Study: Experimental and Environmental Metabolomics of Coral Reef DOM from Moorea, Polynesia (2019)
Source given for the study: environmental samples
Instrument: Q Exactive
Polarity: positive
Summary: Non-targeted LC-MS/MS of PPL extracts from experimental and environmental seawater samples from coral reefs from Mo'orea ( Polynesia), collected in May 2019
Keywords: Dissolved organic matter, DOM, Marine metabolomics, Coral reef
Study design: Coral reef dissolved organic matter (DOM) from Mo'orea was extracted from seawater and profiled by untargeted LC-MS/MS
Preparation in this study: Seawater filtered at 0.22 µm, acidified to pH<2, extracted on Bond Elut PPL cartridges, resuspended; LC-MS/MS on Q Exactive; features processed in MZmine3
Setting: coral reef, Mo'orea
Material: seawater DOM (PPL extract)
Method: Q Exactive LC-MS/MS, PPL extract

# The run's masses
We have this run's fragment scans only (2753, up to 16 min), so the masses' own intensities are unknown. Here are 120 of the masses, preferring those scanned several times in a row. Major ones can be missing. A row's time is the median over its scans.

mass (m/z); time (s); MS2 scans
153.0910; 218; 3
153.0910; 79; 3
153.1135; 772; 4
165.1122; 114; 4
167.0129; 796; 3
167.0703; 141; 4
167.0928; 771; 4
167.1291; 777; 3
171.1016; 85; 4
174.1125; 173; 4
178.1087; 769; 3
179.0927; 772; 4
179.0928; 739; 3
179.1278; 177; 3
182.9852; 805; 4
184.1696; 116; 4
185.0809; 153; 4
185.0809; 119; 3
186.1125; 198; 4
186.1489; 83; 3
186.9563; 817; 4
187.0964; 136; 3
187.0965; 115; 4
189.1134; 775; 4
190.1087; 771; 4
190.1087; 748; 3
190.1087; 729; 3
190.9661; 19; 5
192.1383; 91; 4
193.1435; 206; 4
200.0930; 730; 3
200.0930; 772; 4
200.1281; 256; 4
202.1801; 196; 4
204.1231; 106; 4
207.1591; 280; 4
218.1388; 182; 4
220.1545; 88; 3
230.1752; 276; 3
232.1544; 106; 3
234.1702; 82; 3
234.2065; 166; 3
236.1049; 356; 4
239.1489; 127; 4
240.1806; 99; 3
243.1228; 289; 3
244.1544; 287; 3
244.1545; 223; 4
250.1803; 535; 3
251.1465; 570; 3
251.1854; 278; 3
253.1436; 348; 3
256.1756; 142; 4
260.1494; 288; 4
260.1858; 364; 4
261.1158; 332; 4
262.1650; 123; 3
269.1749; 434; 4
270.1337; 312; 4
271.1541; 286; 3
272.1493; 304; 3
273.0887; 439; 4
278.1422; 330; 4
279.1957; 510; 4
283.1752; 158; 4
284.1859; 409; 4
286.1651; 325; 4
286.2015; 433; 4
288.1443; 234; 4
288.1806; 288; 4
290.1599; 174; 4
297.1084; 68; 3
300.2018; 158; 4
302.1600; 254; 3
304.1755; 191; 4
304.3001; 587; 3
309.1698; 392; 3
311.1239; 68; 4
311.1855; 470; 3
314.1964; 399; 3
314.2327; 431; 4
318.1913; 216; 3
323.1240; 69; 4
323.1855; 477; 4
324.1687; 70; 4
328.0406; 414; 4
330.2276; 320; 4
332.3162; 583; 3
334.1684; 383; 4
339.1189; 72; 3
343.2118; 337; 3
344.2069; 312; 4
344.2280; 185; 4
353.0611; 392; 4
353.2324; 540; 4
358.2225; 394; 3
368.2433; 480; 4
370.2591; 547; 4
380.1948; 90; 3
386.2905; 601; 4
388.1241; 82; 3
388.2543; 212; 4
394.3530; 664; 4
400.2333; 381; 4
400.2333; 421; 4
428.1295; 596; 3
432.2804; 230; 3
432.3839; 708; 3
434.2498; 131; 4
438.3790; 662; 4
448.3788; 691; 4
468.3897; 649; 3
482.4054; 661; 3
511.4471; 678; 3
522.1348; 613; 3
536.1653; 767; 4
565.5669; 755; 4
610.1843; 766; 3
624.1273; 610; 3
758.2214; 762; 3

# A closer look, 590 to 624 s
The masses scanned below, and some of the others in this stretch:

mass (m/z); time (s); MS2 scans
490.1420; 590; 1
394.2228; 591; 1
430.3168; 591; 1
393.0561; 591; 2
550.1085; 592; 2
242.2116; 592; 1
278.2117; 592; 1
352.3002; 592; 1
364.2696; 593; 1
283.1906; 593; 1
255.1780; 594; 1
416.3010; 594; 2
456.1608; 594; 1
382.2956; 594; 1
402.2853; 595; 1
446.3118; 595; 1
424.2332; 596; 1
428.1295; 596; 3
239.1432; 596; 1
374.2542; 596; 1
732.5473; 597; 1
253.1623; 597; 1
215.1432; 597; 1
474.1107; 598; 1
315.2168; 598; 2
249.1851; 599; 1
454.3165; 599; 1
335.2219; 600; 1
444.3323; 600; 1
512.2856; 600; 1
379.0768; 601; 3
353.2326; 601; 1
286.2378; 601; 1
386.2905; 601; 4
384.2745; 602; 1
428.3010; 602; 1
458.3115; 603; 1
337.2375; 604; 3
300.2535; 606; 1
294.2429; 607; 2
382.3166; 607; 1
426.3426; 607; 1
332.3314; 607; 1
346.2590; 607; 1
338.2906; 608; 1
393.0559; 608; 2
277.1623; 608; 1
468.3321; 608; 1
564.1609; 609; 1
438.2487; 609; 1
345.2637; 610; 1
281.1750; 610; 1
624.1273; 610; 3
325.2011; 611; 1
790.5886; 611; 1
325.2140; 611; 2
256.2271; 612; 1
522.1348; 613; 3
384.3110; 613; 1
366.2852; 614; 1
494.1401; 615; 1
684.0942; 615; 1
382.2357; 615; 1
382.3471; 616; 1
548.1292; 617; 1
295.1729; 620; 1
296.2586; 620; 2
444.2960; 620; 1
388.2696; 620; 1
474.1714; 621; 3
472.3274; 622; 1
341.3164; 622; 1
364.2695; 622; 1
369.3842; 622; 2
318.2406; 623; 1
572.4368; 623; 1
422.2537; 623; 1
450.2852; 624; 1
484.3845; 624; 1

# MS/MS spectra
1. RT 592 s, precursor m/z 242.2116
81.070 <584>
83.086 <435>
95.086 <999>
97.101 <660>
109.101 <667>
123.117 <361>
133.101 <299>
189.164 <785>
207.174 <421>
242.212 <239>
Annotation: Composition C14H28NO2+; not identified further. Confidence 1.00.
Peak formulas, by exact mass: 81.070 = C6H9+ (loss of C8H19NO2) | 83.086 = C6H11+ (loss of C8H17NO2) | 95.086 = C7H11+ (loss of C7H17NO2) | 97.101 = C7H13+ (loss of C7H15NO2) | 109.101 = C8H13+ (loss of C6H15NO2) | 123.117 = C9H15+ (loss of C5H13NO2) | 189.164 = C14H21+ (loss of 2 H2O + NH3) | 207.174 = C14H23O+ (loss of H2O + NH3) | 242.212 = C14H28NO2+ precursor

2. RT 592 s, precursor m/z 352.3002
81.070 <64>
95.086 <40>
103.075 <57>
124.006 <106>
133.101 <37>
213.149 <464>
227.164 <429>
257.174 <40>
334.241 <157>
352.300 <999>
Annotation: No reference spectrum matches. No confident formula. Low-mass fragments fit 103.075 C5H11O2+, 95.086 C7H11+, 81.070 C6H9+.

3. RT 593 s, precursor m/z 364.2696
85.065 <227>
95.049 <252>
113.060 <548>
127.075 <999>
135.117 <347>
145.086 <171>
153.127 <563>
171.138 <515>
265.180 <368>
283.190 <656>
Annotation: Likely formula C18H34O6 ([M+NH4]+, ion C18H38NO6+). Confidence 0.98.
Peak formulas, by exact mass: 85.065 = C5H9O+ | 95.049 = C6H7O+ | 113.060 = C6H9O2+ | 127.075 = C7H11O2+ | 135.117 = C10H15+ | 145.086 = C7H13O3+ | 153.127 = C10H17O+ | 171.138 = C10H19O2+ (loss of C8H19NO4) | 265.180 = C16H25O3+ | 283.190 = C16H27O4+

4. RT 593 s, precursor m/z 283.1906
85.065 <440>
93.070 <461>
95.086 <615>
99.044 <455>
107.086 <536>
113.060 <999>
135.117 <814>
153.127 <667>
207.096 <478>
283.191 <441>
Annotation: Composition C16H27O4+; not identified further. Confidence 1.00.
Peak formulas, by exact mass: 85.065 = C5H9O+ (loss of C11H18O3) | 93.070 = C7H9+ (loss of C9H18O4) | 95.086 = C7H11+ (loss of C9H16O4) | 99.044 = C5H7O2+ (loss of C11H20O2) | 107.086 = C8H11+ (loss of C8H16O4) | 113.060 = C6H9O2+ (loss of C10H18O2) | 135.117 = C10H15+ (loss of C6H12O4) | 153.127 = C10H17O+ (loss of C6H10O3) | 283.191 = C16H27O4+ precursor

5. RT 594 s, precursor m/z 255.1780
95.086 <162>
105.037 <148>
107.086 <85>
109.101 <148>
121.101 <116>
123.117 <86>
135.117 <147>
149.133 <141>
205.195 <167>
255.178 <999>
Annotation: Best ion formula, uncertain: C15H27OS+. Confidence 0.76.
Peak formulas, by exact mass: 95.086 = C7H11+ (loss of C8H16OS) | 105.037 = C4H9OS+ (loss of C11H18) | 107.086 = C8H11+ (loss of C7H16OS) | 109.101 = C8H13+ (loss of C7H14OS) | 123.117 = C9H15+ (loss of C6H12OS) | 135.117 = C10H15+ (loss of C5H12OS) | 149.133 = C11H17+ (loss of C4H10OS) | 205.195 = C15H25+ (loss of H2OS) | 255.178 = C15H27OS+ precursor

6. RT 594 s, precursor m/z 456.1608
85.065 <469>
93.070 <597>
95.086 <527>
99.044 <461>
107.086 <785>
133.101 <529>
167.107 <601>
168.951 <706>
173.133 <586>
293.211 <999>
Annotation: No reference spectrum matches. No confident formula. Low-mass fragments fit 173.133 C13H17+, 107.086 C8H11+, 99.044 C5H7O2+, 95.086 C7H11+, 93.070 C7H9+, 85.065 C5H9O+.

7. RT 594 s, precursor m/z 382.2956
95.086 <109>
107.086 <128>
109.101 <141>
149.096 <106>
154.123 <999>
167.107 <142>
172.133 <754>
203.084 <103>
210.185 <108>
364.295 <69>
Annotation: Composition C22H40NO4+; not identified further. Confidence 0.99.
Peak formulas, by exact mass: 95.086 = C7H11+ | 107.086 = C8H11+ | 109.101 = C8H13+ | 154.123 = C9H16NO+ | 167.107 = C10H15O2+ | 172.133 = C9H18NO2+ | 210.185 = C13H24NO+ (loss of C9H16O3)

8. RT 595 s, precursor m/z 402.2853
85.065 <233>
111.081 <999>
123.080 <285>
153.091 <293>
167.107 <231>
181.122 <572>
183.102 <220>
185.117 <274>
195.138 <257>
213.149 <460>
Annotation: Likely formula C21H36O6 ([M+NH4]+, ion C21H40NO6+). Confidence 0.85.
Peak formulas, by exact mass: 85.065 = C5H9O+ | 111.081 = C7H11O+ | 153.091 = C9H13O2+ | 167.107 = C10H15O2+ | 181.122 = C11H17O2+ | 183.102 = C10H15O3+ | 185.117 = C10H17O3+ | 195.138 = C12H19O2+ | 213.149 = C12H21O3+ (loss of C9H19NO3)

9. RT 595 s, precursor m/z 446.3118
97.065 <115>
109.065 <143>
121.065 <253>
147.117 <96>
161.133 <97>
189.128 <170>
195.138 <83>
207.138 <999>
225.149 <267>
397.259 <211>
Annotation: Likely formula C23H40O7 ([M+NH4]+, ion C23H44NO7+). Confidence 0.97.
Peak formulas, by exact mass: 97.065 = C6H9O+ | 109.065 = C7H9O+ | 121.065 = C8H9O+ | 147.117 = C11H15+ | 161.133 = C12H17+ | 189.128 = C13H17O+ | 195.138 = C12H19O2+ | 207.138 = C13H19O2+ | 225.149 = C13H21O3+ | 397.259 = C22H37O6+

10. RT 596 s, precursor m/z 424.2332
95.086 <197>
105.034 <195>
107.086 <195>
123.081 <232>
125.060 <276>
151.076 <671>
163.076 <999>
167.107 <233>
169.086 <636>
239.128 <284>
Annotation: Likely formula C22H30O7 ([M+NH4]+, ion C22H34NO7+). Confidence 0.97.
Peak formulas, by exact mass: 95.086 = C7H11+ | 105.034 = C7H5O+ | 107.086 = C8H11+ | 125.060 = C7H9O2+ | 151.076 = C9H11O2+ | 163.076 = C10H11O2+ | 167.107 = C10H15O2+ | 169.086 = C9H13O3+ | 239.128 = C13H19O4+ (loss of C9H15NO3)

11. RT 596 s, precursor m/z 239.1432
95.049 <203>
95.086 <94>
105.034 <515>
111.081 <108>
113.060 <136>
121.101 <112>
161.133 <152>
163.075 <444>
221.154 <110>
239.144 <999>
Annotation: Best ion formula, uncertain: C17H19O+. Confidence 0.75.
Peak formulas, by exact mass: 95.049 = C6H7O+ (loss of C11H12) | 95.086 = C7H11+ (loss of C10H8O) | 105.034 = C7H5O+ (loss of C10H14) | 111.081 = C7H11O+ (loss of C10H8) | 239.144 = C17H19O+ precursor

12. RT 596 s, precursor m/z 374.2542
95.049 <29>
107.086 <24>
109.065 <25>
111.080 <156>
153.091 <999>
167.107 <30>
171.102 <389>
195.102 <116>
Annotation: Likely formula C19H32O6 ([M+NH4]+, ion C19H36NO6+). Confidence 0.92.
Peak formulas, by exact mass: 111.080 = C7H11O+ | 153.091 = C9H13O2+ | 171.102 = C9H15O3+ | 195.102 = C11H15O3+

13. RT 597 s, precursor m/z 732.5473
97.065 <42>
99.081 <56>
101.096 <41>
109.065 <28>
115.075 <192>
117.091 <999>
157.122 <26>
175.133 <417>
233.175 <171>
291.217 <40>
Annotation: [M+NH4]+ of C36H74O13; best candidate, uncertain: PPG (12), CC(O)COC(C)COC(C)COC(C)COC(C)COC(C)COC(C)COC(C)COC(C)COC(C)COC(C)COC(C)CO. Confidence 0.67. Likely class: Organooxygen compounds.
Peak formulas, by exact mass: 97.065 = C6H9O+ | 99.081 = C6H11O+ | 101.096 = C6H13O+ | 115.075 = C6H11O2+ | 117.091 = C6H13O2+ | 175.133 = C9H19O3+ | 233.175 = C12H25O4+ | 291.217 = C15H31O5+
Chance of each structure for C36H74O13 [M+NH4]+: PPG (12), CC(O)COC(C)COC(C)COC(C)COC(C)COC(C)COC(C)COC(C)COC(C)COC(C)COC(C)COC(C)CO, p=0.67 | OCCCOCCCOCCCOCCCOCCCOCCCOCCCOCCCOCCCOCCCOCCCOCCCO, p=0.05 | not listed, p=0.28

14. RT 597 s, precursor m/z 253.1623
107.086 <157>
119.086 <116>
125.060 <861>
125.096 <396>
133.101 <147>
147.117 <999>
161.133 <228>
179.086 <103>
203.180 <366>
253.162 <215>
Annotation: Best ion formula, uncertain: C15H25OS+. Confidence 0.75.
Peak formulas, by exact mass: 107.086 = C8H11+ (loss of C7H14OS) | 119.086 = C9H11+ (loss of C6H14OS) | 125.096 = C8H13O+ (loss of C7H12S) | 147.117 = C11H15+ (loss of C4H10OS) | 161.133 = C12H17+ (loss of C3H8OS) | 203.180 = C15H23+ (loss of H2OS) | 253.162 = C15H25OS+ precursor

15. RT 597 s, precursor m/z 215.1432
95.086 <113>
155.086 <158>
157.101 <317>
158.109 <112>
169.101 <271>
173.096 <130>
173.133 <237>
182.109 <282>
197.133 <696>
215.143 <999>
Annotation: Composition C15H19O+; not identified further. Confidence 1.00. Likely class: Prenol lipids.
Peak formulas, by exact mass: 95.086 = C7H11+ (loss of C8H8O) | 155.086 = C12H11+ (loss of C3H8O) | 157.101 = C12H13+ (loss of C3H6O) | 158.109 = C12H14+• | 169.101 = C13H13+ (loss of C2H6O) | 173.096 = C12H13O+ (loss of C3H6) | 173.133 = C13H17+ (loss of C2H2O) | 182.109 = C14H14+• | 197.133 = C15H17+ (loss of H2O) | 215.143 = C15H19O+ precursor

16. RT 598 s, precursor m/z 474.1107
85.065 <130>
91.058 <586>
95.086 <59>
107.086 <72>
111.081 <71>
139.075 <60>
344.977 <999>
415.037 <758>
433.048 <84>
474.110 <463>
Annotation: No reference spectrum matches. No confident formula. Neutral losses: C3H9N to 415.037. Low-mass fragments fit 139.075 C8H11O2+, 111.081 C7H11O+, 107.086 C8H11+, 95.086 C7H11+, 85.065 C5H9O+.

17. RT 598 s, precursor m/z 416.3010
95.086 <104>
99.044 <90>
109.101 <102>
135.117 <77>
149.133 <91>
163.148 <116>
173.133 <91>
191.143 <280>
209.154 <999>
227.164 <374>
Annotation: Likely formula C22H38O6 ([M+NH4]+, ion C22H42NO6+). Confidence 0.90.
Peak formulas, by exact mass: 95.086 = C7H11+ | 99.044 = C5H7O2+ | 109.101 = C8H13+ | 135.117 = C10H15+ | 149.133 = C11H17+ | 163.148 = C12H19+ | 173.133 = C13H17+ | 191.143 = C13H19O+ | 209.154 = C13H21O2+ | 227.164 = C13H23O3+ (loss of C9H19NO3)

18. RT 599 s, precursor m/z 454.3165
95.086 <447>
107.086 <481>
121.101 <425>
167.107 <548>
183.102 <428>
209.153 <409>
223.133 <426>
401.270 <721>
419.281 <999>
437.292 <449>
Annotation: Likely formula C25H40O6 ([M+NH4]+, ion C25H44NO6+). Confidence 0.87.
Peak formulas, by exact mass: 95.086 = C7H11+ | 107.086 = C8H11+ | 167.107 = C10H15O2+ | 183.102 = C10H15O3+ | 209.153 = C13H21O2+ | 223.133 = C13H19O3+ | 401.270 = C25H37O4+ (loss of 2 H2O + NH3)

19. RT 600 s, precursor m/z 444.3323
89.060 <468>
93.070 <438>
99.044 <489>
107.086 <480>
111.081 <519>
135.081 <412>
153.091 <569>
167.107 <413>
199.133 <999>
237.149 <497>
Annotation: Best ion formula, uncertain: C24H46NO6+. This ion alone may not settle the call. Confidence 0.88.
Peak formulas, by exact mass: 93.070 = C7H9+ | 99.044 = C5H7O2+ | 107.086 = C8H11+ | 111.081 = C7H11O+ | 153.091 = C9H13O2+ | 167.107 = C10H15O2+ | 199.133 = C11H19O3+ | 237.149 = C14H21O3+

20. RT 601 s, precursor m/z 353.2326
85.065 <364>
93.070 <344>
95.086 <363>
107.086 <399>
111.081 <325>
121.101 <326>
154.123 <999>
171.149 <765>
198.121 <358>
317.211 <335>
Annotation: Composition C20H33O5+; not identified further. This ion alone may not settle the call. Confidence 0.97.
Peak formulas, by exact mass: 85.065 = C5H9O+ | 93.070 = C7H9+ | 95.086 = C7H11+ | 107.086 = C8H11+ | 111.081 = C7H11O+ | 317.211 = C20H29O3+ (loss of 2 H2O)

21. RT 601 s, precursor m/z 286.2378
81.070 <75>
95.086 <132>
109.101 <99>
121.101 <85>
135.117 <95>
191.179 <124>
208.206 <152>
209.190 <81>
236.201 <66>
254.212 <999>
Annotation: Likely formula C16H31NO3 ([M+H]+, ion C16H32NO3+). Confidence 0.99.
Peak formulas, by exact mass: 81.070 = C6H9+ | 95.086 = C7H11+ (loss of C9H21NO3) | 109.101 = C8H13+ (loss of C8H19NO3) | 135.117 = C10H15+ | 191.179 = C14H23+ | 208.206 = C14H26N+ (loss of C2H6O3) | 209.190 = C14H25O+ (loss of C2H7NO2) | 236.201 = C15H26NO+ | 254.212 = C15H28NO2+ (loss of CH4O)

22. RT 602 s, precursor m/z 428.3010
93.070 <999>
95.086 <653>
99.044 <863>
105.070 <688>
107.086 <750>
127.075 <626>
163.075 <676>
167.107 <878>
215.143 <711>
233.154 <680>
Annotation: Composition C23H42NO6+; not identified further. Confidence 0.97.
Peak formulas, by exact mass: 93.070 = C7H9+ | 95.086 = C7H11+ | 99.044 = C5H7O2+ | 105.070 = C8H9+ | 107.086 = C8H11+ | 127.075 = C7H11O2+ | 163.075 = C10H11O2+ | 167.107 = C10H15O2+ | 215.143 = C15H19O+ | 233.154 = C15H21O2+

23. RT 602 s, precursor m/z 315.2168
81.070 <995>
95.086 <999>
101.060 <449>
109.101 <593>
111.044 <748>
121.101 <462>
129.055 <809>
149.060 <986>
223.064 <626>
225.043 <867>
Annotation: Likely formula C17H30O5 ([M+H]+, ion C17H31O5+). This scan alone may not settle the call. Confidence 0.82.
Peak formulas, by exact mass: 81.070 = C6H9+ | 95.086 = C7H11+ | 101.060 = C5H9O2+ | 109.101 = C8H13+ | 111.044 = C6H7O2+ | 129.055 = C6H9O3+ (loss of C11H22O2) | 149.060 = C9H9O2+

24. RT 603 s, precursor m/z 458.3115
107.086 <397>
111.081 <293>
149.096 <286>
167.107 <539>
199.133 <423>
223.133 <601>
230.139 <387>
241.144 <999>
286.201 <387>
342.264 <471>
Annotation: Composition C24H44NO7+; not identified further. Confidence 0.97.
Peak formulas, by exact mass: 107.086 = C8H11+ | 111.081 = C7H11O+ | 167.107 = C10H15O2+ | 199.133 = C11H19O3+ | 223.133 = C13H19O3+ | 230.139 = C11H20NO4+ | 241.144 = C13H21O4+ | 286.201 = C15H28NO4+ (loss of C9H16O3) | 342.264 = C19H36NO4+ (loss of C5H8O3)

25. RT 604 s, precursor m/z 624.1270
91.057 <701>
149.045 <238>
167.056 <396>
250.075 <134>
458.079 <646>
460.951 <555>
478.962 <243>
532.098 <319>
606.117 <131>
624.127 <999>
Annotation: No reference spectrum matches. No confident formula. Neutral losses: H2O to 606.117. Low-mass fragments fit 149.045 C5H9O5+.

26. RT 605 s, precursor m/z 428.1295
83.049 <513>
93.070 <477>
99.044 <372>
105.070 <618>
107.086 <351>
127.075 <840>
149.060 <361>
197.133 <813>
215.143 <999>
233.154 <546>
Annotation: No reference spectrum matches. Tentative formulas, best first: C26H19FNO4+, score 0.19; C17H22N3O10+, score 0.15. Low-mass fragments fit 127.075 C7H11O2+, 107.086 C8H11+, 105.070 C8H9+, 99.044 C5H7O2+, 93.070 C7H9+, 83.049 C5H7O+.

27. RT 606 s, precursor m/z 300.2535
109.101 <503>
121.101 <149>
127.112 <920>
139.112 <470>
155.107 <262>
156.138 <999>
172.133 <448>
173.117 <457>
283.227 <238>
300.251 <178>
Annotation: Composition C17H34NO3+; not identified further. Confidence 0.99.
Peak formulas, by exact mass: 109.101 = C8H13+ (loss of C9H21NO3) | 127.112 = C8H15O+ (loss of C9H19NO2) | 139.112 = C9H15O+ (loss of C8H19NO2) | 155.107 = C9H15O2+ (loss of C8H19NO) | 156.138 = C9H18NO+ (loss of C8H16O2) | 172.133 = C9H18NO2+ (loss of C8H16O) | 173.117 = C9H17O3+ (loss of C8H17N) | 283.227 = C17H31O3+ (loss of NH3) | 300.251 = C17H34NO3+ precursor

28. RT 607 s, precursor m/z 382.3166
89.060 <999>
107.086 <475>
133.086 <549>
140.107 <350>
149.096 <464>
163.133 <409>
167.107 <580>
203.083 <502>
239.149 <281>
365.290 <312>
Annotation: Composition C19H44NO6+; not identified further. Confidence 0.98. Likely class: Organooxygen compounds.
Peak formulas, by exact mass: 89.060 = C4H9O2+ | 107.086 = C8H11+ | 163.133 = C8H19O3+ | 167.107 = C10H15O2+ | 239.149 = C10H23O6+ (loss of C9H21N) | 365.290 = C19H41O6+ (loss of NH3)

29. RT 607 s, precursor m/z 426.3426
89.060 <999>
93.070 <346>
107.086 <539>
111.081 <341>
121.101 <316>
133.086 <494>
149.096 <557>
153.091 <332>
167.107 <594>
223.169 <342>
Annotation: Likely formula C21H44O7 ([M+NH4]+, ion C21H48NO7+). Confidence 0.95. Likely class: Organooxygen compounds.
Peak formulas, by exact mass: 89.060 = C4H9O2+ | 93.070 = C7H9+ | 107.086 = C8H11+ | 111.081 = C7H11O+ | 153.091 = C9H13O2+ | 167.107 = C10H15O2+ | 223.169 = C14H23O2+
Chance of each structure for C21H44O7 [M+NH4]+: CCCCCCCCCOCCOCCOCCOCCOCCOCCO, p=0.18 | not listed, p=0.82

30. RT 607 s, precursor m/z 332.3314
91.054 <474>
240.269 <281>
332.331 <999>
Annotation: [M]+ of C23H42N: Benzyl-dimethyl-tetradecylammonium, CCCCCCCCCCCCCC[N+](C)(C)Cc1ccccc1, or an isomer much like it. Confidence 0.97.
Peak formulas, by exact mass: 91.054 = C7H7+ | 240.269 = C16H34N+ (loss of C7H8) | 332.331 = C23H42N+ precursor

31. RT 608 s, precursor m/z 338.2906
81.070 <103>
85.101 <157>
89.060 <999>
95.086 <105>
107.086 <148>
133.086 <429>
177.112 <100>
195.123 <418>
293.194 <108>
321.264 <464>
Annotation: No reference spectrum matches. No confident formula. Neutral losses: NH3 to 321.264. Low-mass fragments fit 107.086 C8H11+, 95.086 C7H11+, 89.060 C4H9O2+, 85.101 C6H13+, 81.070 C6H9+.

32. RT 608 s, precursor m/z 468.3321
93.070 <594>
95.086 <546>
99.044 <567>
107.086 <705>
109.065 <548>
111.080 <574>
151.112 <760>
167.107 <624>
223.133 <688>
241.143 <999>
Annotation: Composition C26H46NO6+; not identified further. This scan alone may not settle the call. Confidence 0.95.
Peak formulas, by exact mass: 93.070 = C7H9+ | 95.086 = C7H11+ | 99.044 = C5H7O2+ | 107.086 = C8H11+ | 109.065 = C7H9O+ | 111.080 = C7H11O+ | 151.112 = C10H15O+ | 167.107 = C10H15O2+ | 223.133 = C13H19O3+ | 241.143 = C13H21O4+

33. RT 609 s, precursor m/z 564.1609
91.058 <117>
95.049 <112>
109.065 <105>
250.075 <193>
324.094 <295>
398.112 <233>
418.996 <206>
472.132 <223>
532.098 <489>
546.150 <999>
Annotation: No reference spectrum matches. No confident formula. Neutral losses: H2O to 546.150. Low-mass fragments fit 109.065 C7H9O+, 95.049 C6H7O+.

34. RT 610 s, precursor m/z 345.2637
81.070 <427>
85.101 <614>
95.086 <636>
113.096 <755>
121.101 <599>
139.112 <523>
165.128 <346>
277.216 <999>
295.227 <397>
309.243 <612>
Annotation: Tentatively the lipid FA 18:1;O3 methyl ester (C19H36O5, [M+H]+). Confidence 0.54.
Peak formulas, by exact mass: 81.070 = C6H9+ | 85.101 = C6H13+ | 95.086 = C7H11+ | 113.096 = C7H13O+ | 139.112 = C9H15O+ | 165.128 = C11H17O+ | 277.216 = C18H29O2+ | 295.227 = C18H31O3+ | 309.243 = C19H33O3+ (loss of 2 H2O)

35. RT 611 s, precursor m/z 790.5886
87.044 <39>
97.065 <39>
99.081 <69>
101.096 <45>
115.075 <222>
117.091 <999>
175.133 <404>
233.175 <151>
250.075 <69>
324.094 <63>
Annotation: Likely CC(O)COC(C)COC(C)COC(C)COC(C)COC(C)COC(C)COC(C)COC(C)COC(C)COC(C)COC(C)COC(C)CO (C39H80O14, [M+NH4]+). Confidence 0.75.
Peak formulas, by exact mass: 99.081 = C6H11O+ | 101.096 = C6H13O+ | 115.075 = C6H11O2+ | 117.091 = C6H13O2+ | 175.133 = C9H19O3+ | 233.175 = C12H25O4+
Chance of each structure for C39H80O14 [M+NH4]+: CC(O)COC(C)COC(C)COC(C)COC(C)COC(C)COC(C)COC(C)COC(C)COC(C)COC(C)COC(C)COC(C)CO, p=0.75 | not listed, p=0.25

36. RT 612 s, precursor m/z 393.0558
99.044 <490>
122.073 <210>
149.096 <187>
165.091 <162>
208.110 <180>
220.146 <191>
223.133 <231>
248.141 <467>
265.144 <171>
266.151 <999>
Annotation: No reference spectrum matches. No confident formula. Low-mass fragments fit 165.091 C10H13O2+, 99.044 C5H7O2+.

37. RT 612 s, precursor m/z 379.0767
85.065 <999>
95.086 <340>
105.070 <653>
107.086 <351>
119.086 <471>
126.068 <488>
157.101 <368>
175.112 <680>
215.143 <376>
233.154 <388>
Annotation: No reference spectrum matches. No confident formula. Low-mass fragments fit 157.101 C12H13+, 119.086 C9H11+, 107.086 C8H11+, 105.070 C8H9+, 95.086 C7H11+, 85.065 C5H9O+.

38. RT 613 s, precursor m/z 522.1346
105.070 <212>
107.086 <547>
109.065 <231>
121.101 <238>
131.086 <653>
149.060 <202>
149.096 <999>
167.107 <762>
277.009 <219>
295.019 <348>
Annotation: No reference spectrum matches. No confident formula. Low-mass fragments fit 167.107 C10H15O2+, 131.086 C10H11+, 109.065 C7H9O+, 107.086 C8H11+, 105.070 C8H9+.

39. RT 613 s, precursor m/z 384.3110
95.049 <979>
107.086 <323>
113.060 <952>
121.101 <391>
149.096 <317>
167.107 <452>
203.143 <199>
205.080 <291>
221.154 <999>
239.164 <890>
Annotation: Best ion formula, uncertain: C22H42NO4+. This ion alone may not settle the call. Confidence 0.80.
Peak formulas, by exact mass: 95.049 = C6H7O+ | 107.086 = C8H11+ | 113.060 = C6H9O2+ | 167.107 = C10H15O2+ | 203.143 = C14H19O+ | 239.164 = C14H23O3+ (loss of C8H19NO)

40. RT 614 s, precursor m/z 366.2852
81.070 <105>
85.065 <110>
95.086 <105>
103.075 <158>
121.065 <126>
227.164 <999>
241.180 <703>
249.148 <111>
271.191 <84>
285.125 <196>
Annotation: Best ion formula, uncertain: C18H40NO6+. This scan alone may not settle the call. Much of the strong signal is not assigned to this ion.

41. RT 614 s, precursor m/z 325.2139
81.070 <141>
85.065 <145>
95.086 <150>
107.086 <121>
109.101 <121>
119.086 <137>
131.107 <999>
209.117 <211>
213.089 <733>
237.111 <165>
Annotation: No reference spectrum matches. Tentative formulas, best first: C15H34O5P+, score 0.09. Low-mass fragments fit 131.107 C7H15O2+, 119.086 C9H11+, 109.101 C8H13+, 107.086 C8H11+, 95.086 C7H11+, 85.065 C5H9O+, 81.070 C6H9+.

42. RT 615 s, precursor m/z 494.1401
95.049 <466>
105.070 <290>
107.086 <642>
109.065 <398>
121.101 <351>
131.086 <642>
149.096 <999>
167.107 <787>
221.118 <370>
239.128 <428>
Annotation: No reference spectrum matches. No confident formula. Low-mass fragments fit 167.107 C10H15O2+, 131.086 C10H11+, 109.065 C7H9O+, 107.086 C8H11+, 105.070 C8H9+, 95.049 C6H7O+.

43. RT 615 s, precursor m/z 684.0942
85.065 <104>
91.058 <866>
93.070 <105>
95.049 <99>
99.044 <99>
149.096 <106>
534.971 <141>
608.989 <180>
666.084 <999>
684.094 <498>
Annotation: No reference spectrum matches. No confident formula. Neutral losses: H2O to 666.084. Low-mass fragments fit 99.044 C5H7O2+, 95.049 C6H7O+, 93.070 C7H9+, 85.065 C5H9O+.

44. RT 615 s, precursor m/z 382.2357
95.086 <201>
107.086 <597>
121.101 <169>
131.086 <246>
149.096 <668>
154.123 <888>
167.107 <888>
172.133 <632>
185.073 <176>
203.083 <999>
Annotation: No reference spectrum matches. Tentative formulas, best first: C17H37NO6P+, score 0.13. Low-mass fragments fit 172.133 C9H18NO2+, 167.107 C10H15O2+, 154.123 C9H16NO+, 131.086 C10H11+, 107.086 C8H11+, 95.086 C7H11+.

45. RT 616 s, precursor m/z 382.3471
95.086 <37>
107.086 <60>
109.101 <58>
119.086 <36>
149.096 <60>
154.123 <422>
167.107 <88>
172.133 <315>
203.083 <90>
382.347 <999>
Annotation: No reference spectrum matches. No confident formula. Low-mass fragments fit 172.133 C9H18NO2+, 167.107 C10H15O2+, 154.123 C9H16NO+, 119.086 C9H11+, 109.101 C8H13+, 107.086 C8H11+, 95.086 C7H11+.

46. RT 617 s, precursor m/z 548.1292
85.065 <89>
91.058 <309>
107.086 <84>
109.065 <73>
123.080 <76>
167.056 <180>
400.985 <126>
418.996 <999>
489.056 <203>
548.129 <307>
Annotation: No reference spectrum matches. No confident formula. Neutral losses: C3H9N to 489.056. Low-mass fragments fit 109.065 C7H9O+, 107.086 C8H11+, 85.065 C5H9O+.

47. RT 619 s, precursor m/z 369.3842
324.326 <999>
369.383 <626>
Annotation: Likely Stearamidopropyl dimethylamine, CCCCCCCCCCCCCCCCCC(=O)NCCCN(C)C or a close isomer (C23H48N2O, [M+H]+). Confidence 0.81. Likely class: Fatty Acyls.
Peak formulas, by exact mass: 324.326 = C21H42NO+ (loss of C2H7N) | 369.383 = C23H49N2O+ precursor

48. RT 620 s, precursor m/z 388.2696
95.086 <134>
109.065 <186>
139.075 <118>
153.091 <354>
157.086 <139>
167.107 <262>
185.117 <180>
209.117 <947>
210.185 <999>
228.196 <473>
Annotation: Composition C20H38NO6+; not identified further. This scan alone may not settle the call. Confidence 0.97.
Peak formulas, by exact mass: 95.086 = C7H11+ | 109.065 = C7H9O+ | 139.075 = C8H11O2+ | 153.091 = C9H13O2+ | 157.086 = C8H13O3+ | 167.107 = C10H15O2+ | 185.117 = C10H17O3+ | 209.117 = C12H17O3+ | 210.185 = C13H24NO+ (loss of C7H14O5) | 228.196 = C13H26NO2+ (loss of C7H12O4)

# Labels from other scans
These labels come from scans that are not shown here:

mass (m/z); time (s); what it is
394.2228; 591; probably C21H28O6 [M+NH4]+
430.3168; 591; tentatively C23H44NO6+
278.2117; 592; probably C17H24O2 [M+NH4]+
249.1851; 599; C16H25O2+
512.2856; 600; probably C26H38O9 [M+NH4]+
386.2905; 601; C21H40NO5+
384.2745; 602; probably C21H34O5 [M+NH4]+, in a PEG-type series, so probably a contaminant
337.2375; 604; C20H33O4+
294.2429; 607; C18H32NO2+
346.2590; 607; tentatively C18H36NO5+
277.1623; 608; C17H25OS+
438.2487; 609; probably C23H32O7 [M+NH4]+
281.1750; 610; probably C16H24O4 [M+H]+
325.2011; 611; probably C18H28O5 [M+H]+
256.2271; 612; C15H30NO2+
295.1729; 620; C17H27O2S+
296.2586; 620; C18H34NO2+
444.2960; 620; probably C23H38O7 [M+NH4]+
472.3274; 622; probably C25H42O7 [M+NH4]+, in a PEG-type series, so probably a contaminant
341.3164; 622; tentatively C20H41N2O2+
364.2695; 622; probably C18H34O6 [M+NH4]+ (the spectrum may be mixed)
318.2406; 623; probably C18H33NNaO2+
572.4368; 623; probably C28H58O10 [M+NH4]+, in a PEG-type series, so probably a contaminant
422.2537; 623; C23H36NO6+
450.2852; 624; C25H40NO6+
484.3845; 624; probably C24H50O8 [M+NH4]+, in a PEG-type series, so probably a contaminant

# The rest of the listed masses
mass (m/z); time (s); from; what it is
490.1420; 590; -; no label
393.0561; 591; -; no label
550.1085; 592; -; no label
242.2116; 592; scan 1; C14H28NO2+
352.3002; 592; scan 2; no label
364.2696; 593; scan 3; probably C18H34O6 [M+NH4]+
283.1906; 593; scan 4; C16H27O4+
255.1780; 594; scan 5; tentatively C15H27OS+
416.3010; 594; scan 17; probably C22H38O6 [M+NH4]+
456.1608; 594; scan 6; no label
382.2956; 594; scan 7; C22H40NO4+
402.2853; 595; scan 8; probably C21H36O6 [M+NH4]+
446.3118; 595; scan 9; probably C23H40O7 [M+NH4]+
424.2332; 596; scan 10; probably C22H30O7 [M+NH4]+
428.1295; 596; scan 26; no label
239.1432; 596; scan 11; tentatively C17H19O+
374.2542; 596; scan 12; probably C19H32O6 [M+NH4]+
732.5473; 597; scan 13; tentatively PPG (12), C36H74O13 [M+NH4]+, usually a lab contaminant
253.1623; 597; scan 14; tentatively C15H25OS+
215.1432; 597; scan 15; C15H19O+
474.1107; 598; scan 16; no label
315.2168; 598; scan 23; probably C17H30O5 [M+H]+
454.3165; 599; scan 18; probably C25H40O6 [M+NH4]+
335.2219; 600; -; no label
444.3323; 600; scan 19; tentatively C24H46NO6+, in a PEG-type series, so probably a contaminant
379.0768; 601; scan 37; no label
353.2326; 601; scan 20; probably C20H33O5+
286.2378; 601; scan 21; probably C16H31NO3 [M+H]+
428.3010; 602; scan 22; C23H42NO6+, in a PEG-type series, so probably a contaminant
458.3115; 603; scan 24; C24H44NO7+
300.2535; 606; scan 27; C17H34NO3+
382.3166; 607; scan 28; C19H44NO6+
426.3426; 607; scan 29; probably C21H44O7 [M+NH4]+
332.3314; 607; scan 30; Benzyl-dimethyl-tetradecylammonium or an isomer, C23H42N [M]+, usually a lab contaminant
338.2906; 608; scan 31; no label
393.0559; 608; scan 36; no label
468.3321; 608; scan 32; probably C26H46NO6+
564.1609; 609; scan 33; no label
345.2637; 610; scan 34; tentatively FA 18:1;O3 methyl ester, C19H36O5 [M+H]+
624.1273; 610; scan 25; no label
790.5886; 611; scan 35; likely CC(O)COC(C)COC(C)COC(C)COC(C)COC(C)COC(C)COC(C)COC(C)COC(C)COC(C)COC(C)COC(C)CO, C39H80O14 [M+NH4]+, usually a lab contaminant
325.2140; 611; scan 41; no label
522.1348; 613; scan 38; no label
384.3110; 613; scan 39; tentatively C22H42NO4+
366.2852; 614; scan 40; tentatively C18H40NO6+ (the spectrum may be mixed)
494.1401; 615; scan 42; no label
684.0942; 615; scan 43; no label
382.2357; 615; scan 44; no label
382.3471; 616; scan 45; no label
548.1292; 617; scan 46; no label
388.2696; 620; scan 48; probably C20H38NO6+
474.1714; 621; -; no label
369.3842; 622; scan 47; likely Stearamidopropyl dimethylamine or an isomer, C23H48N2O [M+H]+, usually a lab contaminant